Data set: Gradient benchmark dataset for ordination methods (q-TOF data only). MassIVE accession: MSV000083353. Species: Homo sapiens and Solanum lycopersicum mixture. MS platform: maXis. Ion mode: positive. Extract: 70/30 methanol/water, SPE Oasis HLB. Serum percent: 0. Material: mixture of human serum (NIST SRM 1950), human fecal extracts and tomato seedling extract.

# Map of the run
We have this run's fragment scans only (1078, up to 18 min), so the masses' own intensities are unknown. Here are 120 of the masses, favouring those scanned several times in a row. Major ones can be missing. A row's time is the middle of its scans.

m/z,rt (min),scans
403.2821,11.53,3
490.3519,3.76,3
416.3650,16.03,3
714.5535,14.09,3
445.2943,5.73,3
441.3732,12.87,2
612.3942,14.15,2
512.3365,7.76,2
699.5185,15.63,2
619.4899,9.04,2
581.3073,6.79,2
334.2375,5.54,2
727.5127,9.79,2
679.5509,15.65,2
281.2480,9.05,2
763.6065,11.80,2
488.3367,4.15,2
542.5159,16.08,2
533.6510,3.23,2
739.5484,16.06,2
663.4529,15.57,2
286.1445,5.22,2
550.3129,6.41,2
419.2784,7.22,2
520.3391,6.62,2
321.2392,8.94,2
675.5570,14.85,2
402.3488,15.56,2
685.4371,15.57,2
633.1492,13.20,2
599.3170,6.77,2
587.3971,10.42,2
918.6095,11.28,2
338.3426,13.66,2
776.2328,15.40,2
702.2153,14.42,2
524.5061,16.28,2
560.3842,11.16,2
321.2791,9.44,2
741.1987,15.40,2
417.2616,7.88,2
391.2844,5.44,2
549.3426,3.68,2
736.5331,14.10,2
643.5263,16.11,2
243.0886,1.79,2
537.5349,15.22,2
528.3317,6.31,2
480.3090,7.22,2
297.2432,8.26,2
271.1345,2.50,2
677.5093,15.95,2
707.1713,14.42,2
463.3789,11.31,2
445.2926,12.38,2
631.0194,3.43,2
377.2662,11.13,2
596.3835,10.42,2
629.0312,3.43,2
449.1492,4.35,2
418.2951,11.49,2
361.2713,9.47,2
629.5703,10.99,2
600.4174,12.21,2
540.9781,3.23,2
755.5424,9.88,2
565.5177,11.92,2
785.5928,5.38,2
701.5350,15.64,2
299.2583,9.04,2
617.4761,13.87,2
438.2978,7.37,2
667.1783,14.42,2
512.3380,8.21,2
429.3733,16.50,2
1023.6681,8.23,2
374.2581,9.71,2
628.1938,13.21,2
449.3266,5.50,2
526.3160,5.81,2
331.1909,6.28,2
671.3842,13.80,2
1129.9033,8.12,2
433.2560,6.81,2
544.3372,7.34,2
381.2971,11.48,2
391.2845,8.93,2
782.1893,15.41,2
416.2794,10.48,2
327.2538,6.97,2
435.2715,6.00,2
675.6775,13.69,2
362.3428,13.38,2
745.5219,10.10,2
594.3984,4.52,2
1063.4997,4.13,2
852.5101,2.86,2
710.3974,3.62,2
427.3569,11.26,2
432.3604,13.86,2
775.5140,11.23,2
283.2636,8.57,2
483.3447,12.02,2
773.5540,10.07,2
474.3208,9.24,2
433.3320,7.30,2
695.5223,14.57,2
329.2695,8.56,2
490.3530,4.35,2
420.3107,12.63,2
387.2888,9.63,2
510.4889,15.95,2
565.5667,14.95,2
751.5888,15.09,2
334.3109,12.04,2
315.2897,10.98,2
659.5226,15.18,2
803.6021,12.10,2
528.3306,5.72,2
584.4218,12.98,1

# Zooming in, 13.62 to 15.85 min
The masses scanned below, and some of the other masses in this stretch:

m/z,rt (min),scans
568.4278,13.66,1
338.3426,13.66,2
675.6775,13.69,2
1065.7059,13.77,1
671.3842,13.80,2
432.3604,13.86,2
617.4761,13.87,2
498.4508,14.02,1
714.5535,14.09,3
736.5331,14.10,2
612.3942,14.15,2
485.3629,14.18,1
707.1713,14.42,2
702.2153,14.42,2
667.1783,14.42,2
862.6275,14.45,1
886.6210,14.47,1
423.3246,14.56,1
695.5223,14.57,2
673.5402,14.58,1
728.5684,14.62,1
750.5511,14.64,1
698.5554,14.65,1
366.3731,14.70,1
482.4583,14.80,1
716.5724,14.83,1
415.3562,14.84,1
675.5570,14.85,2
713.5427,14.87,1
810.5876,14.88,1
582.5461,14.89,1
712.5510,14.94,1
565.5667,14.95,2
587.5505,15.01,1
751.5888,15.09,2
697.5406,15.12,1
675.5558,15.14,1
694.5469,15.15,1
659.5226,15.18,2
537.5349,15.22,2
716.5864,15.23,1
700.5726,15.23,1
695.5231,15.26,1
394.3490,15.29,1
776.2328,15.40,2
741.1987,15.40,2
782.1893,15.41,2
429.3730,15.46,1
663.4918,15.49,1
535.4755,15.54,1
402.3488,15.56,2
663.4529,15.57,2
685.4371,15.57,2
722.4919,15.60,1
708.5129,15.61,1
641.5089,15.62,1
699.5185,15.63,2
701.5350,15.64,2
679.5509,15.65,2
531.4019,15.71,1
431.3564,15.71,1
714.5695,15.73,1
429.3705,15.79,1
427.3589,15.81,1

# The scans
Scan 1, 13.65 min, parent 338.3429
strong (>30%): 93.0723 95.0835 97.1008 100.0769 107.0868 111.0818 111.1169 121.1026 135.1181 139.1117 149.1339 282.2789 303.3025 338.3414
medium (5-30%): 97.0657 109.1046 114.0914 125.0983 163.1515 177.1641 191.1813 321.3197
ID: Ion C22H44NO+, likely [M+H]+ of C22H43NO; structure open. Likely class: Fatty Acyls.
Peak assignments:
  97.0657 C6H9O+
  97.1008 C7H13+
  100.0769 C5H10NO+
  107.0868 C8H11+
  111.0818 C7H11O+
  111.1169 C8H15+
  114.0914 C6H12NO+
  121.1026 C9H13+
  135.1181 C10H15+
  139.1117 C9H15O+ (loss of C13H29N)
  149.1339 C11H17+
  177.1641 C13H21+
  282.2789 C18H36NO+ (loss of C4H8)
  338.3414 C22H44NO+ precursor

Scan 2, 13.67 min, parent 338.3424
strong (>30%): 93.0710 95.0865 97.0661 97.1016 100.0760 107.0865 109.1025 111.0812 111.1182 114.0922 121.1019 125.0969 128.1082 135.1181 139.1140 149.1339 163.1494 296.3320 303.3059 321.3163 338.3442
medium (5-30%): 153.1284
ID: The ion is C22H44NO+. Likely class: Fatty Acyls.
Peak assignments:
  93.0710 C7H9+
  95.0865 C7H11+
  97.0661 C6H9O+
  97.1016 C7H13+
  100.0760 C5H10NO+
  107.0865 C8H11+
  109.1025 C8H13+
  111.0812 C7H11O+
  111.1182 C8H15+
  114.0922 C6H12NO+
  121.1019 C9H13+
  125.0969 C8H13O+
  128.1082 C7H14NO+
  135.1181 C10H15+
  149.1339 C11H17+
  153.1284 C10H17O+ (loss of C12H27N)
  163.1494 C12H19+
  296.3320 C20H42N+ (loss of C2H2O)
  303.3059 C22H39+ (loss of H2O + NH3)
  321.3163 C22H41O+ (loss of NH3)
  338.3442 C22H44NO+ precursor

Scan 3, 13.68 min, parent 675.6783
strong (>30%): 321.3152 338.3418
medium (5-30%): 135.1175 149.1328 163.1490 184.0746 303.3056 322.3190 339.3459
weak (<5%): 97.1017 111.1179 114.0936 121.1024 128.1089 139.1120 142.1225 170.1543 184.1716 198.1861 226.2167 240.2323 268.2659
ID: Elutes with scan 1, and together they fit one molecule, C22H43NO, as [M+H]+ there and [2M+H]+ here. The ion is then C44H87N2O2+.
Peak assignments:
  97.1017 C7H13+
  135.1175 C10H15+
  149.1328 C11H17+
  163.1490 C12H19+
  184.1716 C11H22NO+
  198.1861 C12H24NO+
  303.3056 C22H39+
  321.3152 C22H41O+
  338.3418 C22H44NO+

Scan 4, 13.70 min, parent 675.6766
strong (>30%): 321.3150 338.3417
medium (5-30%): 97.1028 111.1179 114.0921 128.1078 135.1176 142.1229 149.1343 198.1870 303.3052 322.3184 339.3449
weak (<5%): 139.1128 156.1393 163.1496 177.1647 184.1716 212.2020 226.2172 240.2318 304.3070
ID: Comes out with scan 1, and together they fit one molecule, C22H43NO, as [M+H]+ there and [2M+H]+ here. The ion is then C44H87N2O2+.
Peak assignments:
  97.1028 C7H13+
  111.1179 C8H15+
  114.0921 C6H12NO+
  128.1078 C7H14NO+
  135.1176 C10H15+
  139.1128 C9H15O+
  142.1229 C8H16NO+
  149.1343 C11H17+
  156.1393 C9H18NO+
  177.1647 C13H21+
  184.1716 C11H22NO+
  198.1870 C12H24NO+
  212.2020 C13H26NO+
  226.2172 C14H28NO+
  303.3052 C22H39+
  321.3150 C22H41O+
  338.3417 C22H44NO+

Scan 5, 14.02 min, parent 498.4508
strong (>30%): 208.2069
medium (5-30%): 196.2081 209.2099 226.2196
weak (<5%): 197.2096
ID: The ion is C30H60NO4+.
Peak assignments:
  196.2081 C13H26N+
  208.2069 C14H26N+

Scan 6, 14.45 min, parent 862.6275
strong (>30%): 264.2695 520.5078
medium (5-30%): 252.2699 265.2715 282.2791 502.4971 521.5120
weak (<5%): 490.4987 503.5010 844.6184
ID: C46H87NO13, seen as [M+H]+: Hex2Cer 18:1;O2/16:0.
Peak assignments:
  252.2699 C17H34N+
  264.2695 C18H34N+
  282.2791 C18H36NO+
  490.4987 C33H64NO+
  844.6184 C46H86NO12+ (loss of H2O)

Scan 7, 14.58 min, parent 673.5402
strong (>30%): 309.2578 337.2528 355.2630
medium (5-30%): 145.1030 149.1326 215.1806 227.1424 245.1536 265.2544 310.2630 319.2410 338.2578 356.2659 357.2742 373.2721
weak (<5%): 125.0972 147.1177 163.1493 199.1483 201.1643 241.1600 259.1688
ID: Ion C42H73O6+, likely [M+H]+ of C42H72O6; structure open. Likely class: Steroids and steroid derivatives.
Peak assignments:
  145.1030 C11H13+
  147.1177 C11H15+
  149.1326 C11H17+
  163.1493 C12H19+
  199.1483 C15H19+
  201.1643 C15H21+
  215.1806 C16H23+
  245.1536 C16H21O2+
  265.2544 C18H33O+
  309.2578 C23H33+
  337.2528 C24H33O+
  355.2630 C24H35O2+
Candidates for C42H72O6 [M+H]+, with the chance of each:
  0.09 CCCCCCC(O)CCCCCCCCCCC(=O)OC1CCC2(C)C(CCC3C2CC(=O)C2(C)C(C(C)CCC(=O)O)CCC32)C1 (in silico)
  0.07 CCCCCCCCC=CCCCCCCCC(=O)OC1CCC2(C)C(C1)CC(O)C1C2CC(O)C2(C)C(C(C)CCC(=O)O)CCC12
  0.84 something else

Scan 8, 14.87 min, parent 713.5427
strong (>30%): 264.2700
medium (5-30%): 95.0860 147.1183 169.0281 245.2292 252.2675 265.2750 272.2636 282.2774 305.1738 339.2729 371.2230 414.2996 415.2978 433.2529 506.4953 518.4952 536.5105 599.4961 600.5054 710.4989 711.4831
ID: By mass alone: 147.1183 C11H15+, 95.0860 C7H11+.

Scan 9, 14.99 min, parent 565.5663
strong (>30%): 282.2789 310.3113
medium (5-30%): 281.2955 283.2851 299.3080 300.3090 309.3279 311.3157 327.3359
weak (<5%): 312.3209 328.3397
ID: Ion C36H73N2O2+, likely [M+H]+ of C36H72N2O2; structure open. Likely class: Fatty Acyls.
Peak assignments:
  281.2955 C18H37N2+
  282.2789 C18H36NO+
  299.3080 C18H39N2O+
  309.3279 C20H41N2+
  310.3113 C20H40NO+
Candidates for C36H72N2O2 [M+H]+, with the chance of each:
  0.60 N-[2-(hexadecanoylamino)ethyl]octadecanamide, CCCCCCCCCCCCCCCCCC(=O)NCCNC(=O)CCCCCCCCCCCCCCC
  0.40 something else

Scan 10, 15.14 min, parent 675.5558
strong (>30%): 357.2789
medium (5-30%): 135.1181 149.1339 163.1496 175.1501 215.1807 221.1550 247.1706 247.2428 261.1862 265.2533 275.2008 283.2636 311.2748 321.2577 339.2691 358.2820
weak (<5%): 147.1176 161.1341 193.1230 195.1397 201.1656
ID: The ion is C42H75O6+. Likely class: Steroids and steroid derivatives.
Peak assignments:
  135.1181 C10H15+
  149.1339 C11H17+
  163.1496 C12H19+
  175.1501 C13H19+
  195.1397 C12H19O2+
  201.1656 C15H21+
  215.1807 C16H23+
  221.1550 C14H21O2+
  247.1706 C16H23O2+
  247.2428 C18H31+
  261.1862 C17H25O2+
  265.2533 C18H33O+
  275.2008 C18H27O2+
  283.2636 C18H35O2+
  311.2748 C23H35+
  321.2577 C24H33+
  339.2691 C24H35O+
  357.2789 C24H37O2+

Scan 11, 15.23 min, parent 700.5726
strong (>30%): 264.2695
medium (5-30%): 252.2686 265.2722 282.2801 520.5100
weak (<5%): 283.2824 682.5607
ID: Level 3: HexCer 18:1;O2/16:0 | C40H77NO8 | [M+H]+.
Peak assignments:
  252.2686 C17H34N+
  264.2695 C18H34N+
  282.2801 C18H36NO+
  520.5100 C34H66NO2+ (loss of C6H12O6)

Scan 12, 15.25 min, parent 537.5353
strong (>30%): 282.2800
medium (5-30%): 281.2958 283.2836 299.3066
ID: Tentatively N-[2-(hexadecanoylamino)ethyl]hexadecanamide, CCCCCCCCCCCCCCCC(=O)NCCNC(=O)CCCCCCCCCCCCCCC or a related isomer (C34H68N2O2, [M+H]+). Likely class: Fatty Acyls.
Peak assignments:
  281.2958 C18H37N2+
  282.2800 C18H36NO+
  299.3066 C18H39N2O+
Candidates for C34H68N2O2 [M+H]+, with the chance of each:
  0.50 N-[2-(hexadecanoylamino)ethyl]hexadecanamide, CCCCCCCCCCCCCCCC(=O)NCCNC(=O)CCCCCCCCCCCCCCC
  0.50 something else

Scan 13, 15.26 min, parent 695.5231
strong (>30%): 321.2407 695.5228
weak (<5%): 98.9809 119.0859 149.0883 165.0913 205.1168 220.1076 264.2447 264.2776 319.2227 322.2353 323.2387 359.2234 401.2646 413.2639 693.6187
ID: Tentatively CCCCCCCCC=CCCCCCCCC(=O)OC1CCC2(C)C(C1)CC(O)C1C2CC(O)C2(C)C(C(C)CCC(=O)O)CCC12 or a related isomer (C42H72O6, [M+Na]+). This ion alone may not settle the call.
Peak assignments:
  119.0859 C9H11+
  165.0913 C10H13O2+
  321.2407 C18H34NaO3+
  323.2387 C23H31O+
  695.5228 C42H72NaO6+ precursor

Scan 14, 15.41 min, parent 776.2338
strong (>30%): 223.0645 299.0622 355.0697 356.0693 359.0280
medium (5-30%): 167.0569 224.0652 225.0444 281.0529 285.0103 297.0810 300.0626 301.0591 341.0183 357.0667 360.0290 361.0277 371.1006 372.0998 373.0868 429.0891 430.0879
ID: Likely siloxane background ion.

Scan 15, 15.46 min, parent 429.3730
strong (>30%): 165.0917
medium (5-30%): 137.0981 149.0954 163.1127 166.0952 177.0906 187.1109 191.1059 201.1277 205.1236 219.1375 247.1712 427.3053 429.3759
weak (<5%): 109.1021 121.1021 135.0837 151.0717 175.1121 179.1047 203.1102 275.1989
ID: Ion C29H49O2+, likely [M+H]+ of C29H48O2; structure open. Likely class: Prenol lipids. A better scan would help confirm this.
Peak assignments:
  121.1021 C9H13+
  163.1127 C11H15O+
  165.0917 C10H13O2+
  175.1121 C12H15O+
  201.1277 C14H17O+
  205.1236 C13H17O2+
  247.1712 C16H23O2+ (loss of C13H26)
  429.3759 C29H49O2+ precursor
Candidates for C29H48O2 [M+H]+, with the chance of each:
  0.20 Cc1c(C)c2c(c(C)c1O)CCC(C)(C=CCC(C)CCCC(C)CCCC(C)C)O2
  0.03 Cc1c(C)c2c(c(C)c1O)CCC(C)(CCCC(C)CCCC(C)CCC1CC1C)O2
  0.03 C=C(C)C(CCC(C)CCCC(C)C)CCC1(C)CCc2c(C)c(O)c(C)c(C)c2O1
  0.74 something else

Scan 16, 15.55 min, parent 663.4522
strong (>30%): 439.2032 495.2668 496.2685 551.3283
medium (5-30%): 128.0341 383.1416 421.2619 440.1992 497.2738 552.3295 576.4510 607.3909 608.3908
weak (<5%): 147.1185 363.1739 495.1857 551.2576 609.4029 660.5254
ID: [M+H]+ of Tris(2,4-di-tert-butylphenyl)phosphate (C42H63O4P); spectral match. CC(C)(C)c1ccc(OP(=O)(Oc2ccc(C(C)(C)C)cc2C(C)(C)C)Oc2ccc(C(C)(C)C)cc2C(C)(C)C)c(C(C)(C)C)c1.
Peak assignments:
  383.1416 C22H24O4P+
  439.2032 C26H32O4P+
  495.2668 C30H40O4P+ (loss of C12H24)
  551.3283 C34H48O4P+ (loss of C8H16)
  607.3909 C38H56O4P+ (loss of C4H8)

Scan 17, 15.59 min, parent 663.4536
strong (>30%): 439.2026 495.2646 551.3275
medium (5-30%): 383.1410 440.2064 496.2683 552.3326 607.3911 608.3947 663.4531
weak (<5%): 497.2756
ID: Ion formula probably C42H64O4P+. This ion alone may not settle the call.

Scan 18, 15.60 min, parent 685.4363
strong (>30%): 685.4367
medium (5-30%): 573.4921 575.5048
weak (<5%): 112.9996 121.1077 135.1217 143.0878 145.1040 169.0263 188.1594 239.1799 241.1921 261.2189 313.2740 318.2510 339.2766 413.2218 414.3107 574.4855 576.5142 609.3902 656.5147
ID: Appears at about the same time as scan 16, and together they fit one molecule, C42H63O4P, as [M+H]+ there and [M+Na]+ here. The ion is then C42H63NaO4P+.

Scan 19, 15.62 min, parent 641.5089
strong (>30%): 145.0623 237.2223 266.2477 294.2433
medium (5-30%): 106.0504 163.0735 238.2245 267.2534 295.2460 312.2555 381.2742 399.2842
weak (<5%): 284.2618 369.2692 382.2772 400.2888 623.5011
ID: Ion C36H69N2O7+, likely [M+H]+ of C36H68N2O7; structure open. Likely class: Carboxylic acids and derivatives.
Peak assignments:
  106.0504 C3H8NO3+
  145.0623 C5H9N2O3+
  237.2223 C16H29O+
  266.2477 C17H32NO+
  294.2433 C18H32NO2+
  312.2555 C18H34NO3+
Candidates for C36H68N2O7 [M+H]+, with the chance of each:
  0.21 Topostin D (D640), CCCCCCCCCCCCCC(CC(=O)NCC(=O)NC(CO)C(=O)O)OC(=O)CCCCCCCCCCCC(C)C
  0.20 CC(C)CCCCCCCCCCCC(=O)OC(CCCCCCCCCCC(C)C)CC(=O)NCC(=O)NC(CO)C(=O)O
  0.13 NAGlySer 15:0/16:0, CCCCCCCCCCCCCCC(=O)OC(CCCCCCCC)CCCCCCC(=O)NCC(=O)NC(CO)C(=O)O
  0.46 something else

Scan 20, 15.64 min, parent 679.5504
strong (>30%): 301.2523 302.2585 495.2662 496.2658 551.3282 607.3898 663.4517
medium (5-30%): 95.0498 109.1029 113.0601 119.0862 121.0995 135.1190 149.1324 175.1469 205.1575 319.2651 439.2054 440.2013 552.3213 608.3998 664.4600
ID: By mass alone: 119.0862 C9H11+.

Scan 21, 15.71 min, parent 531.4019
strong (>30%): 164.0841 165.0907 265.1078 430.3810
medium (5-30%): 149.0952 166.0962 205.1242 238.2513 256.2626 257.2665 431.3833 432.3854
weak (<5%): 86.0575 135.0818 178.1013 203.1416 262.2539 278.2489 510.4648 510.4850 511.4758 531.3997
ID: Ion formula probably C33H55O5+. A better scan would help confirm this.

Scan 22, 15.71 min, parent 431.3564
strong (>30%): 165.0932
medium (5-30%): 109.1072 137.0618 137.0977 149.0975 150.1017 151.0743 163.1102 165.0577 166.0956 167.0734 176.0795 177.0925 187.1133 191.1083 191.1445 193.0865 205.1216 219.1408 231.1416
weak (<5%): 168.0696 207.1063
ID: By mass alone: 149.0975 C10H13O+, 137.0977 C9H13O+.

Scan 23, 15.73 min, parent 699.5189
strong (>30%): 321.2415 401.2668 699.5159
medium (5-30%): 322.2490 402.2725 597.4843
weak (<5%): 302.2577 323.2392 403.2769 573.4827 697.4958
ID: Ion formula probably C41H72NaO7+. A better scan would help confirm this.
Peak assignments:
  321.2415 C18H34NaO3+
  401.2668 C23H38NaO4+
  699.5159 C41H72NaO7+ precursor

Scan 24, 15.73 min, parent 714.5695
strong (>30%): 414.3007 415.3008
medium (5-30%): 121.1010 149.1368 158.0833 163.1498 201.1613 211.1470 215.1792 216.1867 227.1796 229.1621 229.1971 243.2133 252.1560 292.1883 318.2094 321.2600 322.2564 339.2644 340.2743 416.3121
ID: Ion formula probably C44H76NO6+. A better scan would help confirm this.
Peak assignments:
  121.1010 C9H13+
  163.1498 C12H19+
  227.1796 C17H23+
  229.1971 C17H25+
  243.2133 C18H27+
  318.2094 C19H28NO3+
  321.2600 C24H33+
  322.2564 C23H32N+
  414.3007 C26H40NO3+

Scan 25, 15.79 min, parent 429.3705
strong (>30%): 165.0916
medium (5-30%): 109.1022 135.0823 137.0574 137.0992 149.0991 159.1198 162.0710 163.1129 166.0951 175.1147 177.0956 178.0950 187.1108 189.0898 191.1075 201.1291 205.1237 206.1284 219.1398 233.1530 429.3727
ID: Ion formula probably C29H49O2+.
Peak assignments:
  109.1022 C8H13+
  135.0823 C9H11O+
  163.1129 C11H15O+
  165.0916 C10H13O2+
  191.1075 C12H15O2+
  201.1291 C14H17O+
  205.1237 C13H17O2+
  219.1398 C14H19O2+
  429.3727 C29H49O2+ precursor

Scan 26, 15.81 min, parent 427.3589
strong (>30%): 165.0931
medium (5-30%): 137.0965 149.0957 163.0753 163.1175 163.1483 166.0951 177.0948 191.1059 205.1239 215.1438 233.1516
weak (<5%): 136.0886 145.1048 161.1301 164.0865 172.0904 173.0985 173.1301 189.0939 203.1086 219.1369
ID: Ion C29H47O2+, likely [M+H]+ of C29H46O2; structure open. A better scan would help confirm this.
Peak assignments:
  137.0965 C9H13O+
  163.0753 C10H11O2+
  163.1483 C12H19+
  165.0931 C10H13O2+
  205.1239 C13H17O2+
  215.1438 C15H19O+

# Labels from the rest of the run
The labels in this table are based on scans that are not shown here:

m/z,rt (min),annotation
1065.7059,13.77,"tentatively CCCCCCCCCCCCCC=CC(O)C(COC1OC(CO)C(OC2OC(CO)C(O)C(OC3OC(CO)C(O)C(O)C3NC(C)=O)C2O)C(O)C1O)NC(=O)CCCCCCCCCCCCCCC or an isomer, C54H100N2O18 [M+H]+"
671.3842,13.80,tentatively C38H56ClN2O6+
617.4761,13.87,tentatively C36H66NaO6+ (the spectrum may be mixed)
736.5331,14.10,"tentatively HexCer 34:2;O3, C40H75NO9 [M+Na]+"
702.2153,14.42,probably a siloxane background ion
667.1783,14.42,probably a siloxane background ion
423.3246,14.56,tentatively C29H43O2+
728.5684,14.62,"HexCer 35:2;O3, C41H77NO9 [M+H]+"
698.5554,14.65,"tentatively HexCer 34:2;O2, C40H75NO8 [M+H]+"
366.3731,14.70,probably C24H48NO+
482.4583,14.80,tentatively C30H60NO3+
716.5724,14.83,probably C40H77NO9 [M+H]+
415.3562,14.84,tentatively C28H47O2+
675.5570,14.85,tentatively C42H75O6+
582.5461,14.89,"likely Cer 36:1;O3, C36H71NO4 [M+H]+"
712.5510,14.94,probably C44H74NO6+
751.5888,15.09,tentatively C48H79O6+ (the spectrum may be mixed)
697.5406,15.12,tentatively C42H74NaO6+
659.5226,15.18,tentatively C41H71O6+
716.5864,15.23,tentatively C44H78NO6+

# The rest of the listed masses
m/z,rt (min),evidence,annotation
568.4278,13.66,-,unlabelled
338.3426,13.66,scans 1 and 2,probably C22H43NO [M+H]+
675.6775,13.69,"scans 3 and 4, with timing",probably [2M+H]+ of the molecule that gives 338.3426 (C22H43NO)
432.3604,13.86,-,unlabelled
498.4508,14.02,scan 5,C30H60NO4+
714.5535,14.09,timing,probably [M+H]+ of the molecule that gives 736.5331 (tentatively HexCer 34:2;O3)
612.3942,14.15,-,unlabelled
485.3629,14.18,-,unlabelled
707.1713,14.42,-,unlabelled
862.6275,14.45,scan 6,"putatively Hex2Cer 18:1;O2/16:0, C46H87NO13 [M+H]+"
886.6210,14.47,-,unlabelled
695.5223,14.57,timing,probably [M+Na]+ of the molecule that gives 673.5402 (C42H72O6)
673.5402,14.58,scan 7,probably C42H72O6 [M+H]+
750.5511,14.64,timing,probably [M+Na]+ of the molecule that gives 728.5684 (HexCer 35:2;O3)
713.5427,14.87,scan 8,unlabelled
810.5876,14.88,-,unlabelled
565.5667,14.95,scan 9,probably C36H72N2O2 [M+H]+
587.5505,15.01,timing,probably [M+Na]+ of the molecule that gives 565.5667 (C36H72N2O2)
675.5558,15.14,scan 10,C42H75O6+
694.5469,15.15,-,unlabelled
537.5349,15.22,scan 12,"tentatively N-[2-(hexadecanoylamino)ethyl]hexadecanamide or an isomer, C34H68N2O2 [M+H]+, usually a lab contaminant"
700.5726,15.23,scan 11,"HexCer 18:1;O2/16:0, C40H77NO8 [M+H]+"
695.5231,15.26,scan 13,"tentatively CCCCCCCCC=CCCCCCCCC(=O)OC1CCC2(C)C(C1)CC(O)C1C2CC(O)C2(C)C(C(C)CCC(=O)O)CCC12 or an isomer, C42H72O6 [M+Na]+"
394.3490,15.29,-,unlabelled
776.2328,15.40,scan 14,probably a siloxane background ion
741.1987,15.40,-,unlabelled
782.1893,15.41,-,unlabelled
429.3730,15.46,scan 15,probably C29H48O2 [M+H]+
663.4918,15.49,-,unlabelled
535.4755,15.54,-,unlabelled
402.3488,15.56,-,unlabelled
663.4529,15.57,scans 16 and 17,"putatively Tris(2,4-di-tert-butylphenyl)phosphate, C42H63O4P [M+H]+, usually a lab contaminant"
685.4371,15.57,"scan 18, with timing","probably [M+Na]+ of the molecule that gives 663.4529 (putatively Tris(2,4-di-tert-butylphenyl)phosphate), usually a lab contaminant"
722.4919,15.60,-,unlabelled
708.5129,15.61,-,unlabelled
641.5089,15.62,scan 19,probably C36H68N2O7 [M+H]+
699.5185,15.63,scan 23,tentatively C41H72NaO7+
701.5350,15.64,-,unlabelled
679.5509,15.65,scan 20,unlabelled
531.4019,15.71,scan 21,tentatively C33H55O5+
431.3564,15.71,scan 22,unlabelled
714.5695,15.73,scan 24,tentatively C44H76NO6+
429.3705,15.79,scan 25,tentatively C29H49O2+
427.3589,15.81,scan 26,probably C29H46O2 [M+H]+

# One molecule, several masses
- At 13.66 min, 2 masses probably come from one molecule, C22H43NO: 338.3426 [M+H]+ and 675.6775 [2M+H]+.
- At 14.10 min, 2 masses probably come from one molecule, tentatively HexCer 34:2;O3 (C40H75NO9): 736.5331 [M+Na]+ and 714.5535 [M+H]+.
- At 14.58 min, 2 masses probably come from one molecule, C42H72O6: 673.5402 [M+H]+ and 695.5223 [M+Na]+.
- At 14.62 min, 2 masses probably come from one molecule, HexCer 35:2;O3 (C41H77NO9): 728.5684 [M+H]+ and 750.5511 [M+Na]+.
- At 14.95 min, 2 masses probably come from one molecule, C36H72N2O2: 565.5667 [M+H]+ and 587.5505 [M+Na]+.
- At 15.57 min, 2 masses probably come from one molecule, putatively Tris(2,4-di-tert-butylphenyl)phosphate (C42H63O4P), usually a lab contaminant: 663.4529 [M+H]+ and 685.4371 [M+Na]+.